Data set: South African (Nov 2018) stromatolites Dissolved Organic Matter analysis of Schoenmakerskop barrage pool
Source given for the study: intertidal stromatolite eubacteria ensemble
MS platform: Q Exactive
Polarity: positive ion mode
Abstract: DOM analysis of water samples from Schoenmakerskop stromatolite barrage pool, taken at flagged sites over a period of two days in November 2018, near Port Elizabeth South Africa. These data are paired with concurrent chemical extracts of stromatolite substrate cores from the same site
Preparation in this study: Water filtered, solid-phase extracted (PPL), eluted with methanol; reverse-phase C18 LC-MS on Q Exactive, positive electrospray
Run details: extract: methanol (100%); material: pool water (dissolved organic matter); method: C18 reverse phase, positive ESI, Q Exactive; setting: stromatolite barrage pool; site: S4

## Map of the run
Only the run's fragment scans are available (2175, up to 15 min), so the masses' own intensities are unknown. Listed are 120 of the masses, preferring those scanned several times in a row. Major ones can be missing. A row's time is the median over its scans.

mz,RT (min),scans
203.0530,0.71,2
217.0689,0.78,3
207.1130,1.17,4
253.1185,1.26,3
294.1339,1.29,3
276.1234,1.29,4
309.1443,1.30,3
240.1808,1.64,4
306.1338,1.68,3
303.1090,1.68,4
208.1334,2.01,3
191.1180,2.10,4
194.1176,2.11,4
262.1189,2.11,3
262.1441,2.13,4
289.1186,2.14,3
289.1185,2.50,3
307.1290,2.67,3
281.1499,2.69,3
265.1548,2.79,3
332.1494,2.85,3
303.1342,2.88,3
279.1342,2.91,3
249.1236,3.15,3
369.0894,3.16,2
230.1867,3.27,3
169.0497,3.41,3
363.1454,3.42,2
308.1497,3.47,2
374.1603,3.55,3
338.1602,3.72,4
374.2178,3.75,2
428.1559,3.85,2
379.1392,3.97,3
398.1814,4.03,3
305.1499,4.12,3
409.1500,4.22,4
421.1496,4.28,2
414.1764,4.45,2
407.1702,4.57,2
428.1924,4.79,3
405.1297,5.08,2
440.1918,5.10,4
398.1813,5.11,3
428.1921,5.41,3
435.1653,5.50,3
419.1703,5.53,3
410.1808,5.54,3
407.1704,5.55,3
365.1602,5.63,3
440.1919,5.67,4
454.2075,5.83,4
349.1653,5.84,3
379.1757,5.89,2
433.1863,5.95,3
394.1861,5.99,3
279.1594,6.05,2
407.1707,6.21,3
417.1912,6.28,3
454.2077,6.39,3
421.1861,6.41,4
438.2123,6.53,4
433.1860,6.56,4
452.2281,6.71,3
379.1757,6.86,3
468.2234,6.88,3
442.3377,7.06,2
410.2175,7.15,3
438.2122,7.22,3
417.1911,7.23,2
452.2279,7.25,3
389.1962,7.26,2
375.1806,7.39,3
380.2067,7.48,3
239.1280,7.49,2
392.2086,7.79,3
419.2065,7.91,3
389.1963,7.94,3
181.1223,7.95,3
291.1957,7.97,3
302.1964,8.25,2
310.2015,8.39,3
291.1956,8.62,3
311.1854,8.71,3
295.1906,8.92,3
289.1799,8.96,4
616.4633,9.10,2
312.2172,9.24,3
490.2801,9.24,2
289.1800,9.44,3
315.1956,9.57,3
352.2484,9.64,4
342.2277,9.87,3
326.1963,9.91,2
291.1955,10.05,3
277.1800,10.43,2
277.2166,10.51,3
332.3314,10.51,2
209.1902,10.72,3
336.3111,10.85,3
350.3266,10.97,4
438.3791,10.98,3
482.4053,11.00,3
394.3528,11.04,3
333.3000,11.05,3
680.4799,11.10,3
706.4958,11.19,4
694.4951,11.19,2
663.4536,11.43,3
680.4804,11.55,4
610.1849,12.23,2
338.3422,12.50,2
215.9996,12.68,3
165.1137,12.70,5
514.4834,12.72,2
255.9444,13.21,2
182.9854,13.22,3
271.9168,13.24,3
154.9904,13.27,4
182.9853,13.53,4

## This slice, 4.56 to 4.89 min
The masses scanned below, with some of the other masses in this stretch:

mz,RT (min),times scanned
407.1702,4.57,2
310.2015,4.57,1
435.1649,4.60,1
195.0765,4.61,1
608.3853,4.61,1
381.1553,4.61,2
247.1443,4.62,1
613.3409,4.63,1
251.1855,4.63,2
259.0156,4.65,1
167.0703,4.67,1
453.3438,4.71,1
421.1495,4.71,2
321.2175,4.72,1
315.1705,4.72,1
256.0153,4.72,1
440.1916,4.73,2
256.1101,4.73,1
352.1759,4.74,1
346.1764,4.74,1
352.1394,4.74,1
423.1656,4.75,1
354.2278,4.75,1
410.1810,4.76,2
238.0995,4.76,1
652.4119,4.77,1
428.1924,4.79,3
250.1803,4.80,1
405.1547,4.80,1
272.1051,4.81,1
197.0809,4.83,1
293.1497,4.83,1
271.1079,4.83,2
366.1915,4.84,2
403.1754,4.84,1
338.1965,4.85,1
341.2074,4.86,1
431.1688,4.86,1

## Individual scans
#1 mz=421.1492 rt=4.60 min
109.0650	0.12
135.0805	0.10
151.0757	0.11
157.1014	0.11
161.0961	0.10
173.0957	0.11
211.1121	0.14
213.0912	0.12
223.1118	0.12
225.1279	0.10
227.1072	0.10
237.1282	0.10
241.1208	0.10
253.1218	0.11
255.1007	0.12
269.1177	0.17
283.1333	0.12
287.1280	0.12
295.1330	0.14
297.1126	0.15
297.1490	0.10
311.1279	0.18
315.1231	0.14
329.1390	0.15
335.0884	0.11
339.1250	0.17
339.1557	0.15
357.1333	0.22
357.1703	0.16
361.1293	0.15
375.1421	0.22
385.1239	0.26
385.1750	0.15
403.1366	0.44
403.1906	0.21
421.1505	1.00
Ion formula C21H25O9+; adduct and structure open. (p = 0.92).
Fragment ions: 421.1505: precursor; 361.1293: C19H21O7+ (C2H4O2 lost); 357.1333: C20H21O6+ (CH2O2 + H2O lost); 329.1390: C19H21O5+ (C2H4O4 lost); 315.1231: C18H19O5+; 311.1279: C19H19O4+; 297.1490: C19H21O3+; 297.1126: C18H17O4+; 295.1330: C19H19O3+; 287.1280: C17H19O4+; 283.1333: C18H19O3+; 269.1177: C17H17O3+; 255.1007: C16H15O3+; 253.1218: C17H17O2+; 237.1282: C17H17O+; 227.1072: C15H15O2+; 225.1279: C16H17O+; 223.1118: C16H15O+; 213.0912: C14H13O2+; 211.1121: C15H15O+; 173.0957: C12H13O+; 161.0961: C11H13O+; 157.1014: C12H13+; 151.0757: C9H11O2+; 109.0650: C7H9O+

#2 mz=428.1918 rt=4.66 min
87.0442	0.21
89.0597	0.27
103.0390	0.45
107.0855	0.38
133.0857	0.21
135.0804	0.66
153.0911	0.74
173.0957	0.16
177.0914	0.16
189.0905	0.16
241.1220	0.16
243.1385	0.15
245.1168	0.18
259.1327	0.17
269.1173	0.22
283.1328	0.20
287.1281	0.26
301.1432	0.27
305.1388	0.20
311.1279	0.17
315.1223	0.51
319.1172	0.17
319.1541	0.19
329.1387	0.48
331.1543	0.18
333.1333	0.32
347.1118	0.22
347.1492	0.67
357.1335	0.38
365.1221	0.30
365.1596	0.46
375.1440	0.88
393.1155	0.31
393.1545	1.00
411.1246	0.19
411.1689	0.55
Ion C20H30NO9+, likely [M+NH4]+ of C20H26O9; structure open. (p = 0.99).
Fragment ions: 393.1545: C20H25O8+ (H2O + NH3 lost); 375.1440: C20H23O7+ (2 H2O + NH3 lost); 365.1596: C19H25O7+ (CH5NO2 lost); 365.1221: C18H21O8+; 357.1335: C20H21O6+; 347.1492: C19H23O6+; 347.1118: C18H19O7+; 333.1333: C18H21O6+; 331.1543: C19H23O5+; 329.1387: C19H21O5+; 319.1541: C18H23O5+; 319.1172: C17H19O6+; 315.1223: C18H19O5+; 311.1279: C19H19O4+; 305.1388: C17H21O5+; 301.1432: C18H21O4+; 287.1281: C17H19O4+; 283.1328: C18H19O3+; 269.1173: C17H17O3+; 259.1327: C16H19O3+; 245.1168: C15H17O3+; 243.1385: C16H19O2+; 189.0905: C12H13O2+; 177.0914: C11H13O2+; 173.0957: C12H13O+; 153.0911: C9H13O2+; 107.0855: C8H11+; 103.0390: C4H7O3+; 89.0597: C4H9O2+; 87.0442: C4H7O2+

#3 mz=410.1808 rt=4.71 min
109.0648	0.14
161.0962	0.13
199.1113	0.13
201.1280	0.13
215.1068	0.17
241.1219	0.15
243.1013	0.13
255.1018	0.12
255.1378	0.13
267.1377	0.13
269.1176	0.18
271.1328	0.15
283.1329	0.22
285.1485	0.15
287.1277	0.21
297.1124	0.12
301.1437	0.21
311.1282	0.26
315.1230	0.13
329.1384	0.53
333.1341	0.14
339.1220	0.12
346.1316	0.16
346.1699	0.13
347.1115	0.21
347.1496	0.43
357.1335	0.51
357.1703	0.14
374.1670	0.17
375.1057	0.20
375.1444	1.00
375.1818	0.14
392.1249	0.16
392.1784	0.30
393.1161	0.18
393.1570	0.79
Ion C20H28NO8+, likely [M+NH4]+ of C20H24O8; structure open. (p = 0.94).
Fragment ions: 375.1444: C20H23O7+ (H2O + NH3 lost); 357.1335: C20H21O6+ (2 H2O + NH3 lost); 347.1496: C19H23O6+ (CH5NO2 lost); 347.1115: C18H19O7+; 339.1220: C20H19O5+; 333.1341: C18H21O6+ (C2H7NO2 lost); 329.1384: C19H21O5+; 315.1230: C18H19O5+; 311.1282: C19H19O4+; 301.1437: C18H21O4+; 297.1124: C18H17O4+; 287.1277: C17H19O4+; 285.1485: C18H21O3+; 283.1329: C18H19O3+; 271.1328: C17H19O3+; 269.1176: C17H17O3+; 267.1377: C18H19O2+; 255.1378: C17H19O2+; 243.1013: C15H15O3+; 241.1219: C16H17O2+; 215.1068: C14H15O2+; 201.1280: C14H17O+; 199.1113: C14H15O+; 161.0962: C11H13O+; 109.0648: C7H9O+

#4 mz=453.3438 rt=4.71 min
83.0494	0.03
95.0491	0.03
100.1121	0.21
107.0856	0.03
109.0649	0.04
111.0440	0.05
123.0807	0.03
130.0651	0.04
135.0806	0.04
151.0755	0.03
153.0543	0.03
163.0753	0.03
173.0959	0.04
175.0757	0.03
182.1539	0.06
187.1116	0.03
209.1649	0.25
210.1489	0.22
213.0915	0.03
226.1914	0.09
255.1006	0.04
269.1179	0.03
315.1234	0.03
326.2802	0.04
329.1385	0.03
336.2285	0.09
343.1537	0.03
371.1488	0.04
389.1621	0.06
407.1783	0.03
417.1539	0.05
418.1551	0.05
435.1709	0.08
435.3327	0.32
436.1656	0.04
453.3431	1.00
Formula only (level 4): C24H44N4O4, [M+H]+.
Fragment ions: 453.3431: precursor; 435.3327: C24H43N4O3+ (H2O lost); 336.2285: C18H30N3O3+; 326.2802: C18H36N3O2+; 226.1914: C12H24N3O+; 213.0915: C14H13O2+; 210.1489: C12H20NO2+; 209.1649: C12H21N2O+; 187.1116: C13H15O+; 182.1539: C11H20NO+; 175.0757: C11H11O2+; 173.0959: C12H13O+; 163.0753: C10H11O2+; 153.0543: C8H9O3+; 151.0755: C9H11O2+; 130.0651: C9H8N+; 111.0440: C6H7O2+; 109.0649: C7H9O+; 107.0856: C8H11+; 100.1121: C6H14N+; 95.0491: C6H7O+; 83.0494: C5H7O+

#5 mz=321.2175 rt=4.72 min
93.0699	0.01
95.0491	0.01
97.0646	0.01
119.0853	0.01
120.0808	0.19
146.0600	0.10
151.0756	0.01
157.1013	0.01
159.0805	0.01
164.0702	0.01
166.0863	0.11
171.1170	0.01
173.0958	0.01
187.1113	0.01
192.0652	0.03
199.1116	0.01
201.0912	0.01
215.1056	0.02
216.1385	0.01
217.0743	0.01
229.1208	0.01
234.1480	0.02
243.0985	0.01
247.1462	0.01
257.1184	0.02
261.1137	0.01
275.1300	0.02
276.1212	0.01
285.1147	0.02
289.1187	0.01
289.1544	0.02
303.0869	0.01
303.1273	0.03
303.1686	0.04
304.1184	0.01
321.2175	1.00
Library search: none. Candidate ion formulas, none certain: C18H29N2O3+, score 0.46. Low-mass fragments fit 171.1170 C13H15+, 166.0863 C9H12NO2+, 157.1013 C12H13+, 151.0756 C9H11O2+, 120.0808 C8H10N+, 119.0853 C9H11+, 97.0646 C6H9O+, 95.0491 C6H7O+.

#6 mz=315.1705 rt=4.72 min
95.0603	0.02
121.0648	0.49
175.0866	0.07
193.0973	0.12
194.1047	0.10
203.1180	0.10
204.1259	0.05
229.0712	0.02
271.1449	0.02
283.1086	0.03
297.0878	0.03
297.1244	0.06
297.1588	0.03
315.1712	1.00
Ion C18H23N2O3+, likely [M+H]+ of C18H22N2O3; structure open. (p = 0.74).
Fragment ions: 315.1712: precursor; 297.1588: C18H21N2O2+ (H2O lost); 271.1449: C16H19N2O2+ (C2H4O lost); 203.1180: C12H15N2O+; 194.1047: C10H14N2O2+•; 193.0973: C10H13N2O2+; 175.0866: C10H11N2O+; 121.0648: C8H9O+; 95.0603: C5H7N2+

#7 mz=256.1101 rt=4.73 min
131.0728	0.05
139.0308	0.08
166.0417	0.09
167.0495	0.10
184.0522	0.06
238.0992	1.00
Radafaxine, CC1NC(C)(C)COC1(O)c1cccc(Cl)c1 or a close isomer (C13H18ClNO2, [M+H]+). (p = 0.96).
Possible structures for C13H18ClNO2 [M+H]+ (probability): Radafaxine, CC1NC(C)(C)COC1(O)c1cccc(Cl)c1 0.10; hydroxybupropion, CC(NC(C)(C)CO)C(=O)c1cccc(Cl)c1 0.03; other 0.87
Fragment ions: 238.0992: C13H17ClNO+ (H2O lost); 184.0522: C9H11ClNO+ (C4H8O lost); 167.0495: C9H10ClN+•; 166.0417: C9H9ClN+ (C4H10O2 lost); 139.0308: C8H8Cl+

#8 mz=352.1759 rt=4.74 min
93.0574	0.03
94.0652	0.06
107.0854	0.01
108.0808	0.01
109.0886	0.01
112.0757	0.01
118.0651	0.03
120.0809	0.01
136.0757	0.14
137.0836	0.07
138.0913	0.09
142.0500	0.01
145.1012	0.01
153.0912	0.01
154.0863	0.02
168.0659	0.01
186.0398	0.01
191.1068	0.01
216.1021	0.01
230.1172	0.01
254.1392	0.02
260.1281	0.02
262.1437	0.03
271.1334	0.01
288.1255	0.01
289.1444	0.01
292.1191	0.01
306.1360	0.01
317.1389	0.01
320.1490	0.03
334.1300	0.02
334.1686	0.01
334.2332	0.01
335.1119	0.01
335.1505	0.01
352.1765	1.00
Ion formula C18H26NO6+; adduct and structure open. (p = 1.00).
Fragment ions: 352.1765: precursor; 320.1490: C17H22NO5+ (CH4O lost); 317.1389: C18H21O5+ (H2O + NH3 lost); 289.1444: C17H21O4+ (CH5NO2 lost); 271.1334: C17H19O3+; 262.1437: C15H20NO3+ (C3H6O3 lost); 260.1281: C15H18NO3+ (C3H8O3 lost); 254.1392: C13H20NO4+ (C5H6O2 lost); 230.1172: C14H16NO2+; 216.1021: C13H14NO2+; 191.1068: C12H15O2+; 186.0398: C7H8NO5+; 168.0659: C8H10NO3+; 154.0863: C8H12NO2+; 153.0912: C9H13O2+; 145.1012: C11H13+; 142.0500: C6H8NO3+; 138.0913: C8H12NO+; 137.0836: C8H11NO+•; 136.0757: C8H10NO+; 120.0809: C8H10N+; 118.0651: C8H8N+; 112.0757: C6H10NO+; 108.0808: C7H10N+; 107.0854: C8H11+; 94.0652: C6H8N+; 93.0574: C6H7N+•

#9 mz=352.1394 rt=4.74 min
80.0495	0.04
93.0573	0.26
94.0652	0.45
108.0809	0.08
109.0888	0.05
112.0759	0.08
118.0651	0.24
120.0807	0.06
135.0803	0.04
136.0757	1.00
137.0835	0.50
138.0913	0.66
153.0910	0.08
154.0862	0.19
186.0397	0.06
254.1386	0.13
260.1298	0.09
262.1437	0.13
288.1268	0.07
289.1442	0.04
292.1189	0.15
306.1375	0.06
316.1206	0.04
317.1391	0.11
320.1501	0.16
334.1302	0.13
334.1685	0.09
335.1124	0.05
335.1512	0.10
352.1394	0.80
Ion C17H22NO7+, likely [M+H]+ of C17H21NO7; structure open. (p = 0.84).
Possible structures for C17H21NO7 [M+H]+ (probability): CC=C1CC(=O)C(C)(O)C(=O)OCC2=CC[N+]3([O-])CCC(OC1=O)C23 (in silico) 0.11; CC=C1CC(=O)C(C)(O)C(=O)OCC2C(O)CN3C=CC(OC1=O)C23 (in silico) 0.03; CC1C(=O)OC2(C)CC(=O)OCC3=CCN4CC(O)C(OC(=O)C12)C34 (in silico) 0.03; other 0.83
Fragment ions: 352.1394: precursor; 335.1124: C17H19O7+ (NH3 lost); 292.1189: C15H18NO5+ (C2H4O2 lost); 262.1437: C15H20NO3+ (C2H2O4 lost); 254.1386: C13H20NO4+ (C4H2O3 lost); 186.0397: C7H8NO5+; 154.0862: C8H12NO2+; 153.0910: C9H13O2+; 138.0913: C8H12NO+; 137.0835: C8H11NO+•; 136.0757: C8H10NO+; 120.0807: C8H10N+; 118.0651: C8H8N+; 112.0759: C6H10NO+; 108.0809: C7H10N+; 94.0652: C6H8N+; 93.0573: C6H7N+•; 80.0495: C5H6N+

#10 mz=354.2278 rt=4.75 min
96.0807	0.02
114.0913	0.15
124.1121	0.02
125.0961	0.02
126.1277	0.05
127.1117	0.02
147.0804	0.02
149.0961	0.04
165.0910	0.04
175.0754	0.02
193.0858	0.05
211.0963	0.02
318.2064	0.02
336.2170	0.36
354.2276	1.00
Ion C19H32NO5+, likely [M+H]+ of C19H31NO5; structure open. (p = 0.96).
Fragment ions: 354.2276: precursor; 336.2170: C19H30NO4+ (H2O lost); 318.2064: C19H28NO3+ (2 H2O lost); 211.0963: C11H15O4+; 193.0858: C11H13O3+; 175.0754: C11H11O2+; 165.0910: C10H13O2+; 149.0961: C10H13O+; 147.0804: C10H11O+; 127.1117: C8H15O+; 126.1277: C8H16N+; 125.0961: C8H13O+; 124.1121: C8H14N+; 114.0913: C6H12NO+; 96.0807: C6H10N+

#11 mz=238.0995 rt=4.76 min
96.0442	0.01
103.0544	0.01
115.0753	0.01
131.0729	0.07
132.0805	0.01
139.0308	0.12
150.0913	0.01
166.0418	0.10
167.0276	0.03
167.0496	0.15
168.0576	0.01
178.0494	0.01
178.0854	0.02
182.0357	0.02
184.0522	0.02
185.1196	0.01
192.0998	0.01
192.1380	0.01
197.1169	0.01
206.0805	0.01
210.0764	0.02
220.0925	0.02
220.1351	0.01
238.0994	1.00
Comes out with scan 7, and the two masses fit one molecule, C13H18ClNO2, as [M+H]+ there and [M+H-H2O]+ here. The ion is then C13H17ClNO+.
Fragment ions: 238.0994: precursor; 184.0522: C9H11ClNO+ (C4H6 lost); 168.0576: C9H11ClN+ (C4H6O lost); 167.0496: C9H10ClN+•; 166.0418: C9H9ClN+ (C4H8O lost); 150.0913: C9H12NO+ (C4H5Cl lost); 139.0308: C8H8Cl+ (C5H9NO lost); 132.0805: C9H10N+; 131.0729: C9H9N+•; 103.0544: C8H7+; 96.0442: C5H6NO+

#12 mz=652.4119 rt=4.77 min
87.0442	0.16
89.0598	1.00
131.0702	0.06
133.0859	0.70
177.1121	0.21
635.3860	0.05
Formula C28H58O15, ion [M+NH4]+. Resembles HO-PEG14-OH (OCCOCCOCCOCCOCCOCCOCCOCCOCCOCCOCCOCCOCCOCCO) but not peak for peak; possibly an isomer.
Fragment ions: 635.3860: C28H59O15+ (NH3 lost); 177.1121: C8H17O4+; 131.0702: C6H11O3+; 89.0598: C4H9O2+; 87.0442: C4H7O2+

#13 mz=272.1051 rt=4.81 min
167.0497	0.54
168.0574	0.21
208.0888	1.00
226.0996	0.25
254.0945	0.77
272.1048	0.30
Ion C13H19ClNO3+, likely [M+H]+ of C13H18ClNO3; structure open. (p = 1.00).
Possible structures for C13H18ClNO3 [M+H]+ (probability): CCC(NC(C)C(O)c1ccc(Cl)cc1)C(=O)O 0.47; CCC(NCC(O)c1ccc(Cl)c(C)c1)C(=O)O 0.03; other 0.50
Fragment ions: 272.1048: precursor; 254.0945: C13H17ClNO2+ (H2O lost); 226.0996: C12H17ClNO+ (CH2O2 lost); 208.0888: C12H15ClN+ (CH2O2 + H2O lost); 168.0574: C9H11ClN+; 167.0497: C9H10ClN+•

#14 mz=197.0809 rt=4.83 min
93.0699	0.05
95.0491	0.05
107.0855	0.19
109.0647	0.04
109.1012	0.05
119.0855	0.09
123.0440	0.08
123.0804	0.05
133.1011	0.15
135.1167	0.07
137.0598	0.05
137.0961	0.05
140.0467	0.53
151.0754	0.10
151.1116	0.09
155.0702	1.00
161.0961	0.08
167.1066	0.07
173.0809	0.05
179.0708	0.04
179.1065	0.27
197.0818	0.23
Ion C10H13O4+, likely [M+H]+ of C10H12O4; structure open. (p = 0.97).
Possible structures for C10H12O4 [M+H]+ (probability): 3',5'-Dimethoxy-4'-hydroxyacetophenone, COc1cc(C(C)=O)cc(OC)c1O 0.15; 1-(3-hydroxy-4,5-dimethoxyphenyl)ethanone, COc1cc(C(C)=O)cc(O)c1OC 0.04; other 0.81
Fragment ions: 197.0818: precursor; 179.0708: C10H11O3+ (H2O lost); 155.0702: C8H11O3+ (C2H2O lost); 151.0754: C9H11O2+ (CH2O2 lost); 140.0467: C7H8O3+•; 137.0598: C8H9O2+ (C2H4O2 lost); 123.0440: C7H7O2+ (C3H6O2 lost); 119.0855: C9H11+ (CH2O4 lost); 109.1012: C8H13+ (C2O4 lost); 109.0647: C7H9O+ (C3H4O3 lost); 107.0855: C8H11+ (C2H2O4 lost); 95.0491: C6H7O+; 93.0699: C7H9+

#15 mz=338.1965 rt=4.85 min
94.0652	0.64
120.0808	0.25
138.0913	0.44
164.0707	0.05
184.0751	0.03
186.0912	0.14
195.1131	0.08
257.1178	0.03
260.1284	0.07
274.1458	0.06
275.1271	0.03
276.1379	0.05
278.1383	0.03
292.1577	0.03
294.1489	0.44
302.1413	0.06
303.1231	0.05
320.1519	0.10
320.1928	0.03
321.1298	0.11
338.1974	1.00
Ion formula C18H28NO5+; adduct and structure open. This scan alone may not settle the call. (p = 0.97).
Fragment ions: 338.1974: precursor; 278.1383: C15H20NO4+ (C3H8O lost); 275.1271: C16H19O4+; 260.1284: C15H18NO3+; 257.1178: C16H17O3+; 184.0751: C12H10NO+; 164.0707: C9H10NO2+; 138.0913: C8H12NO+; 120.0808: C8H10N+; 94.0652: C6H8N+

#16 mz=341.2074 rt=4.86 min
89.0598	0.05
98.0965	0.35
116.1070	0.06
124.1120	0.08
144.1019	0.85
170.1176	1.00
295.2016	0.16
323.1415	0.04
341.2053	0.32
Perindoprilat, CCCC(NC(C)C(=O)N1C(C(=O)O)CC2CCCCC21)C(=O)O or a close isomer (C17H28N2O5, [M+H]+). (p = 0.97). Likely class: Carboxylic acids and derivatives.
Fragment ions: 341.2053: precursor; 295.2016: C16H27N2O3+ (CH2O2 lost); 170.1176: C9H16NO2+; 144.1019: C7H14NO2+; 124.1120: C8H14N+; 116.1070: C6H14NO+; 98.0965: C6H12N+

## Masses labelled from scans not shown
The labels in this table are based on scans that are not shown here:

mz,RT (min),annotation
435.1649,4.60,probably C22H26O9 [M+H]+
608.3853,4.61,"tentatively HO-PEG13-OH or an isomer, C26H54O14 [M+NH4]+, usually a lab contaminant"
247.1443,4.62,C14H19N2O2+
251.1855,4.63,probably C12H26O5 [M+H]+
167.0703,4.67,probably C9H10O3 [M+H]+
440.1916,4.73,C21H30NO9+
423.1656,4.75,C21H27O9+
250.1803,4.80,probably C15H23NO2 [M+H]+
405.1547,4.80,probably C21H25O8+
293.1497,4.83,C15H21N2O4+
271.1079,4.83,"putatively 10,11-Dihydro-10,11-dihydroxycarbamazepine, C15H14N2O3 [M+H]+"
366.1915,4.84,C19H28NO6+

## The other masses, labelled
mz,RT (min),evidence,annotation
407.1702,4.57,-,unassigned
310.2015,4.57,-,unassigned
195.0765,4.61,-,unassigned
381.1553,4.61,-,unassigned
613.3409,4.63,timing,"probably [M+Na]+ of the molecule that gives 608.3853 (tentatively HO-PEG13-OH or an isomer), usually a lab contaminant"
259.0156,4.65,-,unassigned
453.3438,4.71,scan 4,probably C24H44N4O4 [M+H]+
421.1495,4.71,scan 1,C21H25O9+
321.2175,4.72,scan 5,unassigned
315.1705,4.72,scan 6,probably C18H22N2O3 [M+H]+
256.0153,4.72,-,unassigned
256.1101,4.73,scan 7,"Radafaxine or an isomer, C13H18ClNO2 [M+H]+"
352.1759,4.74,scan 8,C18H26NO6+
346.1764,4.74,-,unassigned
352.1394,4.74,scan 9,probably C17H21NO7 [M+H]+
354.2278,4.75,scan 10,probably C19H31NO5 [M+H]+
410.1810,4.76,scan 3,probably C20H24O8 [M+NH4]+
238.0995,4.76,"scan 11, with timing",probably [M+H-H2O]+ of the molecule that gives 256.1101 (Radafaxine or an isomer)
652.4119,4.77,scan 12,"tentatively HO-PEG14-OH or an isomer, C28H58O15 [M+NH4]+, usually a lab contaminant"
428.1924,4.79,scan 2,probably C20H26O9 [M+NH4]+
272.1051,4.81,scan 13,probably C13H18ClNO3 [M+H]+
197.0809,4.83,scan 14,probably C10H12O4 [M+H]+
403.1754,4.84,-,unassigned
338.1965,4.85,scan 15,probably C18H28NO5+
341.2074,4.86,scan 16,"Perindoprilat or an isomer, C17H28N2O5 [M+H]+"
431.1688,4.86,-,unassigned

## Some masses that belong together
- At 4.61 min, 2 masses probably come from one molecule, tentatively HO-PEG13-OH or an isomer (C26H54O14), usually a lab contaminant: 608.3853 [M+NH4]+ and 613.3409 [M+Na]+.
- At 4.73 min, 2 masses probably come from one molecule, Radafaxine or an isomer (C13H18ClNO2): 256.1101 [M+H]+ and 238.0995 [M+H-H2O]+.